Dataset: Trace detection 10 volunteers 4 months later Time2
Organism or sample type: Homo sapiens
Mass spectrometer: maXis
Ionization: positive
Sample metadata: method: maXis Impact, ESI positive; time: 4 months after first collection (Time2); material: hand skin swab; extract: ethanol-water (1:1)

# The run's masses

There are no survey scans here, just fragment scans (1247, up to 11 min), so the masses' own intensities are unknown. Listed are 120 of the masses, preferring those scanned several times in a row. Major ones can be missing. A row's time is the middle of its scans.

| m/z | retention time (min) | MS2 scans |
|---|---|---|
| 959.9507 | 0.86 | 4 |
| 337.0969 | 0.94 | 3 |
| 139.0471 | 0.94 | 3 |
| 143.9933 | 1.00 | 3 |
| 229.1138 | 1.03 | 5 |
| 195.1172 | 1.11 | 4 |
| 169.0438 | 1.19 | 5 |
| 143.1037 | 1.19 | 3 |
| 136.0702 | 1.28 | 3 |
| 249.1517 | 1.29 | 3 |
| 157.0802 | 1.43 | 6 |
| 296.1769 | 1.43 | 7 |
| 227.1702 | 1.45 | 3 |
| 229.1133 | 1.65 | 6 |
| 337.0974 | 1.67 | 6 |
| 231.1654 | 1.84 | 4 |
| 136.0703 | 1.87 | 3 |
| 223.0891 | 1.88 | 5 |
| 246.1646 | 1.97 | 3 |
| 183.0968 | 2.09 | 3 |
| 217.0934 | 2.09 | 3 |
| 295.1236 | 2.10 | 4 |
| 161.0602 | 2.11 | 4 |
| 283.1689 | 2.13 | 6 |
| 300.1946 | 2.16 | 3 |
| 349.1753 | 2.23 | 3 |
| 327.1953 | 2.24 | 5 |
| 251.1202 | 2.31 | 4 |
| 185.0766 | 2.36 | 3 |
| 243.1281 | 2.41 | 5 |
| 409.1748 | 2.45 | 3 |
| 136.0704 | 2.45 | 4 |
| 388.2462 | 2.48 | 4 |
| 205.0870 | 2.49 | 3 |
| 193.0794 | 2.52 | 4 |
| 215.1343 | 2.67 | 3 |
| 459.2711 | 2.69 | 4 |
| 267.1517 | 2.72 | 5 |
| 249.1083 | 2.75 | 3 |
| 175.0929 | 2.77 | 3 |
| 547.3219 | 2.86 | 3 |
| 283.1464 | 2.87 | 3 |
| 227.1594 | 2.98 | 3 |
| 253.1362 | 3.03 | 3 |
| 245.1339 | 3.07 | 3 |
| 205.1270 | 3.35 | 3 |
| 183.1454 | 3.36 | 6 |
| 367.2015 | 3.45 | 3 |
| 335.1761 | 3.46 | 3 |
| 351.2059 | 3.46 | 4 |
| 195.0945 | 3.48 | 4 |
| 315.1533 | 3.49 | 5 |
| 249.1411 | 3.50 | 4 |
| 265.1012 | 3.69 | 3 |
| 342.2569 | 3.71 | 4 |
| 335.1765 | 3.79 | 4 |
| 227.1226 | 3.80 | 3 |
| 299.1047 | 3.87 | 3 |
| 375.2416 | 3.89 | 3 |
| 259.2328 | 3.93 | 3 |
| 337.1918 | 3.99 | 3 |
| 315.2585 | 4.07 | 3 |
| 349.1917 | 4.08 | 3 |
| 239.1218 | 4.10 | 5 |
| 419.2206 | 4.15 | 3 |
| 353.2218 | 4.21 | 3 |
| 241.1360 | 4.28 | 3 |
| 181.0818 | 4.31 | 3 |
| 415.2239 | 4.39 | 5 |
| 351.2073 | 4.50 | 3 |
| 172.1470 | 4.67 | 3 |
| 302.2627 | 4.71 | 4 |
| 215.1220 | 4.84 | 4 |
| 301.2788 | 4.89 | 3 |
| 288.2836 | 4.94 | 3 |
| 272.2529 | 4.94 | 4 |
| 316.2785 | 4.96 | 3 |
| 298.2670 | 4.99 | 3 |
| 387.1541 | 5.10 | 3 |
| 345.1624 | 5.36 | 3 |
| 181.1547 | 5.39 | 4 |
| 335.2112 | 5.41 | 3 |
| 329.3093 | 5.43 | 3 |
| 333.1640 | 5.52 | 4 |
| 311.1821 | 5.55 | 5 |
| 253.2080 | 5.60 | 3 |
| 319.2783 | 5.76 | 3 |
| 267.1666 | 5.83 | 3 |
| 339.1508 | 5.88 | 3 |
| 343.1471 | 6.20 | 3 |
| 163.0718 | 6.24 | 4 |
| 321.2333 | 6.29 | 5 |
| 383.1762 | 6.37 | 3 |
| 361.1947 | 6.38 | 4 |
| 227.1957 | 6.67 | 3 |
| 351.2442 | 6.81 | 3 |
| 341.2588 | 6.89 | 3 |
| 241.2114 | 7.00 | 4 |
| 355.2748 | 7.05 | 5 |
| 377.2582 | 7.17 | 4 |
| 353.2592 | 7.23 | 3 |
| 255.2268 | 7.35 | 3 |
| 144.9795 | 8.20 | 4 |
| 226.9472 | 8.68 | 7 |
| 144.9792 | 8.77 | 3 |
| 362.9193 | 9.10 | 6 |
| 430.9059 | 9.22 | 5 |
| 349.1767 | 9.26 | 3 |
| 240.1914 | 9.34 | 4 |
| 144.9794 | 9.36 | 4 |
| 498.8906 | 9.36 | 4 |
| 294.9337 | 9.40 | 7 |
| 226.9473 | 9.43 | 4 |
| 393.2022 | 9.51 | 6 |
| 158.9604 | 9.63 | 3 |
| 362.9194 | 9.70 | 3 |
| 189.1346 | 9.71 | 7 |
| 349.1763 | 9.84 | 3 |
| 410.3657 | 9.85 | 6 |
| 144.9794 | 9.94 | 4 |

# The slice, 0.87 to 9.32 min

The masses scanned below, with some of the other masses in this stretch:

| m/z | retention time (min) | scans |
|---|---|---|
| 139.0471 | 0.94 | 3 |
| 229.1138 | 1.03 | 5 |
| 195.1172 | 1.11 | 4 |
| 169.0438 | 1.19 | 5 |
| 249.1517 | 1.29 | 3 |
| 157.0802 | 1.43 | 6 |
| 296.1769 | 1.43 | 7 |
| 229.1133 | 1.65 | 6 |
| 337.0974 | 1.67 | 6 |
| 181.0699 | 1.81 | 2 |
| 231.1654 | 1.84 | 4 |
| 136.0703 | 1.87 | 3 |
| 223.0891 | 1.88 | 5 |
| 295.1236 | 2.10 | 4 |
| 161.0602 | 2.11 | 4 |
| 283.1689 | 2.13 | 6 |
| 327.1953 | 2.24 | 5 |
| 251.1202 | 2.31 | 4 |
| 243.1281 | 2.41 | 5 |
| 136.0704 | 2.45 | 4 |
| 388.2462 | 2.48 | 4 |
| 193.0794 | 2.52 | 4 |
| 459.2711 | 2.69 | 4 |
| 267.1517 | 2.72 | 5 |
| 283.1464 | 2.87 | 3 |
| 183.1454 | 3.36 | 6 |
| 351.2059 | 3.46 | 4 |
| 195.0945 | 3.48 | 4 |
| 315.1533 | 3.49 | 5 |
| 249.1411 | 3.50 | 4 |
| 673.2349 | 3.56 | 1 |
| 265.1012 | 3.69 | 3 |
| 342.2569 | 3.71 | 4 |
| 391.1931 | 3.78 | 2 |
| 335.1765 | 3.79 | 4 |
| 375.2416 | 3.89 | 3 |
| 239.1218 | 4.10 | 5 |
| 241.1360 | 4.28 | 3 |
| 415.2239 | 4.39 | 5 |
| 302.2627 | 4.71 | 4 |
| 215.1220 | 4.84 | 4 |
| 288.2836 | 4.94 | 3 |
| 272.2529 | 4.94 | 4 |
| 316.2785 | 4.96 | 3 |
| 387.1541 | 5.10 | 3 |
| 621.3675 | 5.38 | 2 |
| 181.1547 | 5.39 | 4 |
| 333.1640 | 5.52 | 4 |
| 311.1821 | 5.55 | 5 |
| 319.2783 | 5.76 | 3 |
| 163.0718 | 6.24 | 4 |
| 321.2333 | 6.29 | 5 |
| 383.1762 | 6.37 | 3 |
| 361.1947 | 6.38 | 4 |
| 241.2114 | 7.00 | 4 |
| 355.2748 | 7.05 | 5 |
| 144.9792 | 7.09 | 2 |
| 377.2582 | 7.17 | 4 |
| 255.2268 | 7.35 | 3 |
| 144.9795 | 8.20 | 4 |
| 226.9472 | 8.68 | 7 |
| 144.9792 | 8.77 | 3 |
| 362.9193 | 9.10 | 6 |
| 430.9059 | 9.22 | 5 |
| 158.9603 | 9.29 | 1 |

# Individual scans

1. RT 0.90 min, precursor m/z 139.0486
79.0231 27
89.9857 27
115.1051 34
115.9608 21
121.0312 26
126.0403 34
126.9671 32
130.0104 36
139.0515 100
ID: Composition C6H7N2O2+; not identified further. A better scan would help confirm this. Some main peaks are unassigned, so the spectrum may be mixed.

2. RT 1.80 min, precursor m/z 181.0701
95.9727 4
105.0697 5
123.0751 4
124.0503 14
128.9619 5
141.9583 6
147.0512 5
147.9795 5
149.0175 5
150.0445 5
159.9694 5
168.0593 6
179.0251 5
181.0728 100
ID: Tentative composition C7H9N4O2+. A better scan would help confirm this.

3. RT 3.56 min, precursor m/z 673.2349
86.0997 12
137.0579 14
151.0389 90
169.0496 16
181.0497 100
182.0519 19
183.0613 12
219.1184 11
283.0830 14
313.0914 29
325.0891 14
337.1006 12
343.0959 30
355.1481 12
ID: Tentative composition C30H41O17+. Estimated probability 0.54.
Fragment ions: 355.1481: C28H19+ | 343.0959: C22H15O4+ | 313.0914: C14H17O8+ | 283.0830: C13H15O7+ | 219.1184: C17H15+ | 181.0497: C9H9O4+ | 169.0496: C8H9O4+ | 151.0389: C8H7O3+ | 137.0579: C8H9O2+

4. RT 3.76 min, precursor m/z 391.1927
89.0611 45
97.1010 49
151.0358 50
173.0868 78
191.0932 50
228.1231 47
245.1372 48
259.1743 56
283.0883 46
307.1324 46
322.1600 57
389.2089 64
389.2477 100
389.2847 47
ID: Tentative composition C18H31O9+. A better scan would help confirm this. Some main peaks are unassigned, so the spectrum may be mixed.

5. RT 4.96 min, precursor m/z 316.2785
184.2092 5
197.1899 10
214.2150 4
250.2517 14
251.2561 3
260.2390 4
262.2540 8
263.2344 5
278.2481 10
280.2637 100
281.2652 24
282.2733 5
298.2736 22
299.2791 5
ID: Tentative composition C18H38NO3+. Estimated probability 0.71.
Fragment ions: 298.2736: C18H36NO2+ | 280.2637: C18H34NO+ | 263.2344: C18H31O+ | 262.2540: C18H32N+ | 250.2517: C17H32N+ | 197.1899: C13H25O+

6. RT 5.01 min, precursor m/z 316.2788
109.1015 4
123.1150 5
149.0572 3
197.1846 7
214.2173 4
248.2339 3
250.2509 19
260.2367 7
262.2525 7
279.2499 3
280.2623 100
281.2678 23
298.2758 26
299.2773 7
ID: Tentative composition C18H38NO3+. Estimated probability 0.71.
Fragment ions: 298.2758: C18H36NO2+ | 280.2623: C18H34NO+ | 262.2525: C18H32N+ | 250.2509: C17H32N+ | 214.2173: C13H28NO+ | 123.1150: C9H15+

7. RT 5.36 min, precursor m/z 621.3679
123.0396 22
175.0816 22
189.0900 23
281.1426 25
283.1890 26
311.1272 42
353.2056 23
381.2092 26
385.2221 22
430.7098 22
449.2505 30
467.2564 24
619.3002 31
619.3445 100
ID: Tentative composition C28H61O10S2+. This ion alone may not settle the call.

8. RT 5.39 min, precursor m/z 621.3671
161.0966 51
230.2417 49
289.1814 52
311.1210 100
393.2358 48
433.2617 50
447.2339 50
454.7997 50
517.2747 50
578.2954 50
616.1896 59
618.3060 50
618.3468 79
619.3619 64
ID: Tentative composition C28H61O10S2+. This ion alone may not settle the call.

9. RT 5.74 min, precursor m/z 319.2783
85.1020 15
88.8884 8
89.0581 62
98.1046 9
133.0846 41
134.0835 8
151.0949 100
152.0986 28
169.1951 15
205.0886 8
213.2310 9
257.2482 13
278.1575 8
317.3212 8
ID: Tentative composition C18H39O4+. Estimated probability 0.80.
Chance of each structure for C18H38O4 [M+H]+: Triethylene Glycol Monododecyl Ether, CCCCCCCCCCCCOCCOCCOCCO 21% | something else 79%
Fragment ions: 257.2482: C16H33O2+ | 169.1951: C12H25+ | 151.0949: C6H15O4+ | 85.1020: C6H13+

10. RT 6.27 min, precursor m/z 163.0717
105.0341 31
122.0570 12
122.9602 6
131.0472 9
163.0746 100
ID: Tentative composition C8H12NaO2+.

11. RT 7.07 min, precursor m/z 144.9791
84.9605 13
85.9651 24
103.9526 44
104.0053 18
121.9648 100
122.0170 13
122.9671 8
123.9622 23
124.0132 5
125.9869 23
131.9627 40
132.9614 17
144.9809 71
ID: Likely inorganic or metal-containing ion. Estimated probability 0.80.

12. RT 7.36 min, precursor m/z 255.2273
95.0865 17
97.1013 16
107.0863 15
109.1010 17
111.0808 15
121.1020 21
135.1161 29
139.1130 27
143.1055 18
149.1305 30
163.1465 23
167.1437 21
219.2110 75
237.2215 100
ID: Tentative composition C16H31O2+. Estimated probability 0.79.
Fragment ions: 237.2215: C16H29O+ | 219.2110: C16H27+ | 167.1437: C11H19O+ | 143.1055: C8H15O2+ | 139.1130: C9H15O+ | 135.1161: C10H15+ | 121.1020: C9H13+ | 111.0808: C7H11O+ | 109.1010: C8H13+ | 107.0863: C8H11+ | 97.1013: C7H13+ | 95.0865: C7H11+

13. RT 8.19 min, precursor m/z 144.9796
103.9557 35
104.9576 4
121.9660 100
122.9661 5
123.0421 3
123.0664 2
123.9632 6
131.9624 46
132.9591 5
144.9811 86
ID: Likely inorganic or metal-containing ion. Estimated probability 0.80.

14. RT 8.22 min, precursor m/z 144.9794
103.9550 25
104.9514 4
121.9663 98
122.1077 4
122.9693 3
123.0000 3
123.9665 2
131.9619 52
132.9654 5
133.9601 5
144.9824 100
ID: Likely inorganic or metal-containing ion. Estimated probability 0.80.

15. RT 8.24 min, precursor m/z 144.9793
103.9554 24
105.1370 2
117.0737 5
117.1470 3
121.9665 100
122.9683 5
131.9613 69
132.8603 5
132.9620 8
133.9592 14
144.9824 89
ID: Likely inorganic or metal-containing ion. Estimated probability 0.80.

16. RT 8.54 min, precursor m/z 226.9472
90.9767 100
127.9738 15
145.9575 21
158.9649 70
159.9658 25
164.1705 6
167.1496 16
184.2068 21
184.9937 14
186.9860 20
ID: Likely inorganic or metal-containing ion. A better scan would help confirm this. Estimated probability 0.73.

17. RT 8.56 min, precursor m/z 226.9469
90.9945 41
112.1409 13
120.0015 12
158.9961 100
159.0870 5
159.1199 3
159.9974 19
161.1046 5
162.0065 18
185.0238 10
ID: Likely inorganic or metal-containing ion. A better scan would help confirm this. Estimated probability 0.72.

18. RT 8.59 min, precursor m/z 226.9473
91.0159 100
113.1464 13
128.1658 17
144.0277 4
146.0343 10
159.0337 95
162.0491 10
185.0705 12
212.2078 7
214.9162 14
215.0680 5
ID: Likely inorganic or metal-containing ion. A better scan would help confirm this. Estimated probability 0.76.

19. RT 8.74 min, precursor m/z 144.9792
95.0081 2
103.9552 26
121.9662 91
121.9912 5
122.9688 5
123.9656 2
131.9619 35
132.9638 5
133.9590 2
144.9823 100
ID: Likely inorganic or metal-containing ion. Estimated probability 0.80.

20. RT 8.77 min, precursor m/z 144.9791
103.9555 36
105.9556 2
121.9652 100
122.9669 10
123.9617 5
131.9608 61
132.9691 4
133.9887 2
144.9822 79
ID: Likely inorganic or metal-containing ion. Estimated probability 0.80.

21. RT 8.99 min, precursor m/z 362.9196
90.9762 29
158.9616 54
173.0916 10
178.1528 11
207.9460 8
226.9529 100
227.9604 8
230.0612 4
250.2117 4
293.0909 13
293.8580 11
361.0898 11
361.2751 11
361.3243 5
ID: Likely inorganic or metal-containing ion. Estimated probability 0.80.

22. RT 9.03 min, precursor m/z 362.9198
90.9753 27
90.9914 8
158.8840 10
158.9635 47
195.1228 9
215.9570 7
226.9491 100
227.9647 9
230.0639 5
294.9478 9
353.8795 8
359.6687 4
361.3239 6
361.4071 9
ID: Likely inorganic or metal-containing ion. Estimated probability 0.80.

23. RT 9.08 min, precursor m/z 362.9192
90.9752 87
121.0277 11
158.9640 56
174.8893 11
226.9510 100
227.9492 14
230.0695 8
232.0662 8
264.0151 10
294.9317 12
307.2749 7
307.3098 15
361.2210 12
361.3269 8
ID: Likely inorganic or metal-containing ion. Estimated probability 0.80.

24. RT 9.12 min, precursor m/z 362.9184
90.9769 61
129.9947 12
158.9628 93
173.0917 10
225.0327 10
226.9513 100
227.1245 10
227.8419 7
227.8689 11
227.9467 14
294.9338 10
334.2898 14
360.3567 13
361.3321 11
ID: Likely inorganic or metal-containing ion. Estimated probability 0.80.

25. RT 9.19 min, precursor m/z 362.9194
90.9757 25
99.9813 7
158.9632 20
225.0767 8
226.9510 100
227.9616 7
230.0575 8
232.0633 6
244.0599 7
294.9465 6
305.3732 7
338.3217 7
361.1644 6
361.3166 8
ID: Likely inorganic or metal-containing ion. Estimated probability 0.80.

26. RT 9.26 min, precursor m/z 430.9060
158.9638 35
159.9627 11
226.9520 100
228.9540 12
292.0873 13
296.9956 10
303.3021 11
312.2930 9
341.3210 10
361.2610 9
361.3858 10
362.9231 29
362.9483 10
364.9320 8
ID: Likely inorganic or metal-containing ion. A better scan would help confirm this. Estimated probability 0.68.

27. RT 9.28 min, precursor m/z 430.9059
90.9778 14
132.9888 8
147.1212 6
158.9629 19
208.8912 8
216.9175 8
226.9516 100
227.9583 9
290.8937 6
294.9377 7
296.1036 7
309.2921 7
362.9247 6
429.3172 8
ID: Likely inorganic or metal-containing ion. Estimated probability 0.80.

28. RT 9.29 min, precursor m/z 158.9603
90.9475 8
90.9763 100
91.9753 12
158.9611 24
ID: Likely inorganic or metal-containing ion. A better scan would help confirm this. Estimated probability 0.68.

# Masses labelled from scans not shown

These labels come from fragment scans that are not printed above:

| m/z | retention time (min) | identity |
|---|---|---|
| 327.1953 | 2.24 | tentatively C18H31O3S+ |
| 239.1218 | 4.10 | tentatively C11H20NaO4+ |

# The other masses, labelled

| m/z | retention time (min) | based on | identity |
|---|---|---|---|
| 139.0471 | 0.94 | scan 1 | probably C6H7N2O2+ (the spectrum may be mixed) |
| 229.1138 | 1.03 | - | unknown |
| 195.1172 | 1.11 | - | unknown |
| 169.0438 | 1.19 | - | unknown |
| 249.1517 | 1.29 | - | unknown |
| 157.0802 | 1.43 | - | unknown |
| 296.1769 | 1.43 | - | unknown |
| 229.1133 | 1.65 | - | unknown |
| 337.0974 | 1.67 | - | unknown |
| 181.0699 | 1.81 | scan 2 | tentatively C7H9N4O2+ |
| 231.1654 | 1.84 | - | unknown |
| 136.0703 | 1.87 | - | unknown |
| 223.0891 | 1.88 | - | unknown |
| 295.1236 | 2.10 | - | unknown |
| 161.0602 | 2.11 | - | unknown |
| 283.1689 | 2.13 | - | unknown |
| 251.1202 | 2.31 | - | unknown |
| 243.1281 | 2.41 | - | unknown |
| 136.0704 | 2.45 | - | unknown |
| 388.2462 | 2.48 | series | likely an ethoxylated polymer, one of a series with steps of C2H4O |
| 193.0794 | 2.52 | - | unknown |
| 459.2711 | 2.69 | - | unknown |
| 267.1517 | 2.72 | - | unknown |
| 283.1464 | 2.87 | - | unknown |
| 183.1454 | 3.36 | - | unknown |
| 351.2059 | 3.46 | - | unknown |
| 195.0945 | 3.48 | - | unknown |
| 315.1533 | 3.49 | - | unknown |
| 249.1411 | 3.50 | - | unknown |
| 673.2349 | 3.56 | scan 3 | tentatively C30H41O17+ |
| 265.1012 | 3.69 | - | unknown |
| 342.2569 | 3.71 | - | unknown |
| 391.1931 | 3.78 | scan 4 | tentatively C18H31O9+ (the spectrum may be mixed) |
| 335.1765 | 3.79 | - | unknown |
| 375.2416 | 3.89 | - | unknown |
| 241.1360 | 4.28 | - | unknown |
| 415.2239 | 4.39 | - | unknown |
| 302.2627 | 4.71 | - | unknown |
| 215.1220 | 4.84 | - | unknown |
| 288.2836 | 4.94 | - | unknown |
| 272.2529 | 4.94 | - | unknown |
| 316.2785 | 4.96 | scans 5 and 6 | tentatively C18H38NO3+ |
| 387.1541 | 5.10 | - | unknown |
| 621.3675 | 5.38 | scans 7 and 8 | tentatively C28H61O10S2+ |
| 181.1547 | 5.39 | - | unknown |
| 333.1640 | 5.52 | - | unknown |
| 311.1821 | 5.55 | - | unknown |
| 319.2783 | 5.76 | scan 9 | tentatively C18H39O4+ |
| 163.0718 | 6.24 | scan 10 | tentatively C8H12NaO2+ |
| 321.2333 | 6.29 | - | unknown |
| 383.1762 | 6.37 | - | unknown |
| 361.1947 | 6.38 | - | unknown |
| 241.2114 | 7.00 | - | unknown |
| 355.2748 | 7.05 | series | likely an ethoxylated polymer, one of a series with steps of C2H4O |
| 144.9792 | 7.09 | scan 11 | probably an inorganic or metal-containing ion |
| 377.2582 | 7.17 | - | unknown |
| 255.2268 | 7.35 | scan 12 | tentatively C16H31O2+ |
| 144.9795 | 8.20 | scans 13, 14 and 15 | probably an inorganic or metal-containing ion |
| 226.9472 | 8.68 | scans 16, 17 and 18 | probably an inorganic or metal-containing ion |
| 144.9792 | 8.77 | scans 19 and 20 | probably an inorganic or metal-containing ion |
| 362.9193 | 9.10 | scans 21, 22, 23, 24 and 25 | probably an inorganic or metal-containing ion |
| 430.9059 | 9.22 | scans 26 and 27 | probably an inorganic or metal-containing ion |
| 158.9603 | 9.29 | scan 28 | probably an inorganic or metal-containing ion |